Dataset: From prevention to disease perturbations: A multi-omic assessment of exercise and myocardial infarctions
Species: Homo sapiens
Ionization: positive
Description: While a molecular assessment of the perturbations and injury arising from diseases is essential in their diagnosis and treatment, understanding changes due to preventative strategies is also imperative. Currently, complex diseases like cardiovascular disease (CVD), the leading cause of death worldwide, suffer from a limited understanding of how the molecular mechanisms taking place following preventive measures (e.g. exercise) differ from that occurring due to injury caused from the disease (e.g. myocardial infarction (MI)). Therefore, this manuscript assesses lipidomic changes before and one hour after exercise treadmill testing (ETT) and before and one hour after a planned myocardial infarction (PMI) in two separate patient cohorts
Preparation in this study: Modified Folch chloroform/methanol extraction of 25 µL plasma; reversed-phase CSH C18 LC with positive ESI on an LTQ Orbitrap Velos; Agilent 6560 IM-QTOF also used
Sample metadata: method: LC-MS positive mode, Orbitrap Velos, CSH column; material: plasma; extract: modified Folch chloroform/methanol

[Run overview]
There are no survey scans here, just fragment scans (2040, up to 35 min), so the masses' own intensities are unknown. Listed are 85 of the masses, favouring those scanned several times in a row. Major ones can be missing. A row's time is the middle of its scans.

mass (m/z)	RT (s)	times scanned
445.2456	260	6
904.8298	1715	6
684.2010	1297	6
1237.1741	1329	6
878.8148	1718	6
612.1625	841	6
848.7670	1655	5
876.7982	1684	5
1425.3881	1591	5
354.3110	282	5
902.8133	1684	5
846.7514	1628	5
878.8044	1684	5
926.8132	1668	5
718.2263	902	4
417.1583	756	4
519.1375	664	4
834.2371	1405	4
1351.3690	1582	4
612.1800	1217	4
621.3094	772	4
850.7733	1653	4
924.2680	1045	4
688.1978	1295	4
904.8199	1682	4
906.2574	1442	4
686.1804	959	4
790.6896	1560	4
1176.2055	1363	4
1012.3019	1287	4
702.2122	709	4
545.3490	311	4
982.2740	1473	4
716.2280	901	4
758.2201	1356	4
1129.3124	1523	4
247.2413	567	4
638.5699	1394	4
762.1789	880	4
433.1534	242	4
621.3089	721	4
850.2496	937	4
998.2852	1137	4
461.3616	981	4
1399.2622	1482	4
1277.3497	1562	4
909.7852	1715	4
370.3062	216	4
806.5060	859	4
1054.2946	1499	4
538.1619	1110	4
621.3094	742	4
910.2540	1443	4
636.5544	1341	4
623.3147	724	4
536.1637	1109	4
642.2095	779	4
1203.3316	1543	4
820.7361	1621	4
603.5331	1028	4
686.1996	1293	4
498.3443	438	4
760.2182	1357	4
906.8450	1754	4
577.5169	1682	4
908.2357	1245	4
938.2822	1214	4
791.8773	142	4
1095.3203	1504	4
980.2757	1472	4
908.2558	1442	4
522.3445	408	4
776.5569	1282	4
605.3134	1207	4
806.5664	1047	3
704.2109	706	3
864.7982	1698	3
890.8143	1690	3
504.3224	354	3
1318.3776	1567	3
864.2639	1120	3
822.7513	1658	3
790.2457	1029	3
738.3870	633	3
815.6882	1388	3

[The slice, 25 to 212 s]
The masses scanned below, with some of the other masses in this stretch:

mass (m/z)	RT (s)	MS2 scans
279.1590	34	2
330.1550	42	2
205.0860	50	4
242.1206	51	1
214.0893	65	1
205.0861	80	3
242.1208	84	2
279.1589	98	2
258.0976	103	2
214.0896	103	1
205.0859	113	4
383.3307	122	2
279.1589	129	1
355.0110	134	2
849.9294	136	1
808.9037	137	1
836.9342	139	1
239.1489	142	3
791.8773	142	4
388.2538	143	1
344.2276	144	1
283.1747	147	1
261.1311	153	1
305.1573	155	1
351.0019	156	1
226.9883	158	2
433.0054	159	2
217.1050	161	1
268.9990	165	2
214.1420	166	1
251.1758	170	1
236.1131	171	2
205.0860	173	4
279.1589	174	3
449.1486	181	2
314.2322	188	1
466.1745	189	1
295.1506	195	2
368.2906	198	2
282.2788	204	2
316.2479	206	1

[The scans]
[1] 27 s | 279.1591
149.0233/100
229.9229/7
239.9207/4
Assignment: Ion C16H23O4+, likely [M+H]+ of C16H22O4; structure open. Estimated probability 0.76. Class: Benzene and substituted derivatives. This scan alone may not settle the call.
Possible structures for C16H22O4 [M+H]+ (probability):
Dibutyl phthalate, CCCCOC(=O)c1ccccc1C(=O)OCCCC (0.28)
MEHP, CCCCC(CC)COC(=O)c1ccccc1C(=O)O (0.08)
Diisobutyl phthalate, CC(C)COC(=O)c1ccccc1C(=O)OCC(C)C (0.07)
Octyl hydrogen phthalate, CCCCCCCCOC(=O)c1ccccc1C(=O)O (0.04)
other (0.53)
Assigned peaks:
149.0233 C8H5O3+

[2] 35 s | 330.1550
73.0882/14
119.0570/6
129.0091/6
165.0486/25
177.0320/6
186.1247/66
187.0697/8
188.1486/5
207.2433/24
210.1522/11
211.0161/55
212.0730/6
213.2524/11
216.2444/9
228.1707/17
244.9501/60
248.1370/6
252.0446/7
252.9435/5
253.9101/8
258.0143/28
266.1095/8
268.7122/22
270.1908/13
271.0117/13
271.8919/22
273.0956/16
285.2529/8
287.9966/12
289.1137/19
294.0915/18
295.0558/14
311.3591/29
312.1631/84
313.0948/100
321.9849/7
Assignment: Best ion formula, uncertain: C16H20N5O3+. This scan alone may not settle the call.

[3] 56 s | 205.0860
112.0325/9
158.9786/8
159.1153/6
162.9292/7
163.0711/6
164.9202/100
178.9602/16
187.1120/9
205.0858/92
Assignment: Likely inorganic or metal-containing ion. Estimated probability 0.80.

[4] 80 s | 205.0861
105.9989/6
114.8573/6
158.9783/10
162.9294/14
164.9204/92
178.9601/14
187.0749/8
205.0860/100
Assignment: Best ion formula, uncertain: C12H13O3+. This scan alone may not settle the call.

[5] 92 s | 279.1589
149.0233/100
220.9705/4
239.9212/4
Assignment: Ion C16H23O4+, likely [M+H]+ of C16H22O4; structure open. Estimated probability 0.90. Class: Benzene and substituted derivatives. This scan alone may not settle the call.
Possible structures for C16H22O4 [M+H]+ (probability):
Dibutyl phthalate, CCCCOC(=O)c1ccccc1C(=O)OCCCC (0.29)
Diisobutyl phthalate, CC(C)COC(=O)c1ccccc1C(=O)OCC(C)C (0.09)
MEHP, CCCCC(CC)COC(=O)c1ccccc1C(=O)O (0.06)
Octyl hydrogen phthalate, CCCCCCCCOC(=O)c1ccccc1C(=O)O (0.04)
other (0.52)
Assigned peaks:
149.0233 C8H5O3+

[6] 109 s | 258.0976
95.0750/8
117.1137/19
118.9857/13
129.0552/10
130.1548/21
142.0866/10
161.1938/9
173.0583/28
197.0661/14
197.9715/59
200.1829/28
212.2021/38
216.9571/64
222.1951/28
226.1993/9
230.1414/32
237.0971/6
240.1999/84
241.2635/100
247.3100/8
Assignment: Small ions: 142.0866 C7H12NO2+, 117.1137 C4H13N4+. Formula: undetermined. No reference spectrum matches.

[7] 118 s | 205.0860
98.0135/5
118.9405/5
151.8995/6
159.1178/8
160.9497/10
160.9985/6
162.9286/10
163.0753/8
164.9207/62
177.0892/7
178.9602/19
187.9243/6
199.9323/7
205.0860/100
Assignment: Likely inorganic or metal-containing ion. Estimated probability 0.80.

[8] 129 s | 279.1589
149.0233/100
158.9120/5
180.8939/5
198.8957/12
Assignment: The ion is C16H23O4+. This scan alone may not settle the call. Estimated probability 0.90.
Possible structures for C16H22O4 [M+H]+ (probability):
Dibutyl phthalate, CCCCOC(=O)c1ccccc1C(=O)OCCCC (0.22)
Diisobutyl phthalate, CC(C)COC(=O)c1ccccc1C(=O)OCC(C)C (0.04)
Octyl hydrogen phthalate, CCCCCCCCOC(=O)c1ccccc1C(=O)O (0.03)
other (0.71)
Assigned peaks:
149.0233 C8H5O3+

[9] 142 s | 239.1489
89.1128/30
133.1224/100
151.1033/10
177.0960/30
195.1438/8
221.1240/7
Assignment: Likely pentaethylene glycol, OCCOCCOCCOCCOCCO (C10H22O6, [M+H]+). Estimated probability 0.87. Class: Organooxygen compounds. This scan alone may not settle the call.
Possible structures for C10H22O6 [M+H]+ (probability):
pentaethylene glycol, OCCOCCOCCOCCOCCO (0.87)
other (0.13)
Assigned peaks:
133.1224 C7H17O2+

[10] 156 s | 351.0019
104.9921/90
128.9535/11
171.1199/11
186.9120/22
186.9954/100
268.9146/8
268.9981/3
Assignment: Probably not a sample metabolite as such: salt cluster ion, C8H12O8Na5+. Estimated probability 0.97.

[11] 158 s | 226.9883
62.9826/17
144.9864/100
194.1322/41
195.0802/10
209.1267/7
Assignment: Probably not a sample metabolite as such: salt cluster ion, C4H7O5Na4+. This scan alone may not settle the call. Estimated probability 0.95.

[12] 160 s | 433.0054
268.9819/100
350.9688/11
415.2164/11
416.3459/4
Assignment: Likely inorganic or metal-containing ion. Estimated probability 0.65.

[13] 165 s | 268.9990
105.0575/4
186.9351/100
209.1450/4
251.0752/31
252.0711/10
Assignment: Probably not a sample metabolite as such: salt cluster ion, C6H9O6Na4+. This scan alone may not settle the call. Estimated probability 0.88.

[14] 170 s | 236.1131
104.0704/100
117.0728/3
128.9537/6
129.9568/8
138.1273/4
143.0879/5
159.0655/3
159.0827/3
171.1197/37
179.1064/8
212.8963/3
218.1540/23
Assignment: Precursor loses C5H8O4 to 104.0704. Small ions: 104.0704 C4H10NO2+. Formula: undetermined. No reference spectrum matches.

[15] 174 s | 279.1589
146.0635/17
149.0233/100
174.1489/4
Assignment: Best ion formula, uncertain: C16H23O4+. Estimated probability 0.51.
Possible structures for C16H22O4 [M+H]+ (probability):
Dibutyl phthalate, CCCCOC(=O)c1ccccc1C(=O)OCCCC (0.27)
other (0.73)
Assigned peaks:
149.0233 C8H5O3+

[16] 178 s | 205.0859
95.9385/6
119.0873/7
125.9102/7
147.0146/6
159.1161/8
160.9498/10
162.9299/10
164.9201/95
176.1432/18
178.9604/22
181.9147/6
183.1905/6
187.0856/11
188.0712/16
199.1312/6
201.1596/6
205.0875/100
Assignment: Best ion formula, uncertain: C12H13O3+. This scan alone may not settle the call.

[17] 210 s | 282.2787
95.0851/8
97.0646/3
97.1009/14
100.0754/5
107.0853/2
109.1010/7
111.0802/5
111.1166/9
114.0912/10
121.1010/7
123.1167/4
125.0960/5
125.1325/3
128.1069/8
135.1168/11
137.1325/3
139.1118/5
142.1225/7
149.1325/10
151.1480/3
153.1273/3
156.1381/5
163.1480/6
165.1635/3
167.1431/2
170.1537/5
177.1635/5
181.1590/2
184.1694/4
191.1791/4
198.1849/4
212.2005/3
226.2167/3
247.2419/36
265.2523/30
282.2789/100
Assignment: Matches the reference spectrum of FA 18:1 amide: C18H35NO, ion [M+H]+.
Assigned peaks:
282.2789 precursor
265.2523 C18H33O+
247.2419 C18H31+
226.2167 C14H28NO+
212.2005 C13H26NO+
198.1849 C12H24NO+
184.1694 C11H22NO+
181.1590 C12H21O+
170.1537 C10H20NO+
167.1431 C11H19O+
165.1635 C12H21+
156.1381 C9H18NO+
153.1273 C10H17O+
151.1480 C11H19+
149.1325 C11H17+
142.1225 C8H16NO+
139.1118 C9H15O+
137.1325 C10H17+
135.1168 C10H15+
128.1069 C7H14NO+
125.1325 C9H17+
125.0960 C8H13O+
123.1167 C9H15+
121.1010 C9H13+
114.0912 C6H12NO+
111.1166 C8H15+
111.0802 C7H11O+
109.1010 C8H13+
107.0853 C8H11+
100.0754 C5H10NO+
97.1009 C7H13+
97.0646 C6H9O+
95.0851 C7H11+

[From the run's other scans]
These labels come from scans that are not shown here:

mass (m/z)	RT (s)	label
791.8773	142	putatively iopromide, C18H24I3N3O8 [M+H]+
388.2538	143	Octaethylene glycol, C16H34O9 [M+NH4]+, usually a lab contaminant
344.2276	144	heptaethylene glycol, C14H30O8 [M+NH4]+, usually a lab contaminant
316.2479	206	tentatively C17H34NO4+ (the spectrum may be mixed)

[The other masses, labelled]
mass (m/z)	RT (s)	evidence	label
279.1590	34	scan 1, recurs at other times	probably C16H22O4 [M+H]+ (perhaps background, or a peak's tail)
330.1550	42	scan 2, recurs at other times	tentatively C16H20N5O3+ (perhaps background, or a peak's tail)
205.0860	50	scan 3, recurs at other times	probably an inorganic or metal-containing ion (perhaps background, or a peak's tail)
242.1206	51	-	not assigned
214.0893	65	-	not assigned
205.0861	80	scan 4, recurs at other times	tentatively C12H13O3+ (perhaps background, or a peak's tail)
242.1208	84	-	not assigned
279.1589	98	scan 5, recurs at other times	probably C16H22O4 [M+H]+ (perhaps background, or a peak's tail)
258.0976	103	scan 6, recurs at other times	not assigned (perhaps background, or a peak's tail)
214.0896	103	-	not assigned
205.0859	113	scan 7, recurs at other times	probably an inorganic or metal-containing ion (perhaps background, or a peak's tail)
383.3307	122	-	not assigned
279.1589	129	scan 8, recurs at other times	probably C16H23O4+ (perhaps background, or a peak's tail)
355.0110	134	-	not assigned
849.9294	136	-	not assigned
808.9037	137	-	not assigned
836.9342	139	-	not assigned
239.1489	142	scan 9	likely pentaethylene glycol, C10H22O6 [M+H]+, usually a lab contaminant
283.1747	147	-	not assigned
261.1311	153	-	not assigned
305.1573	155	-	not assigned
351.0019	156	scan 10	probably a salt cluster ion
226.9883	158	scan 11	probably a salt cluster ion
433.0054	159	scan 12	probably an inorganic or metal-containing ion
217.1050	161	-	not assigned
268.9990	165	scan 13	probably a salt cluster ion
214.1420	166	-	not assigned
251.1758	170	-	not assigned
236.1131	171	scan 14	not assigned
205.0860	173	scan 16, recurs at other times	tentatively C12H13O3+ (perhaps background, or a peak's tail)
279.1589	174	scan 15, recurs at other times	tentatively C16H23O4+ (perhaps background, or a peak's tail)
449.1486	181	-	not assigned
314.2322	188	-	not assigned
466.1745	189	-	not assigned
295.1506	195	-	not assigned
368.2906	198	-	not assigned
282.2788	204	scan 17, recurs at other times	putatively FA 18:1 amide, C18H35NO [M+H]+, usually a lab contaminant (perhaps background, or a peak's tail)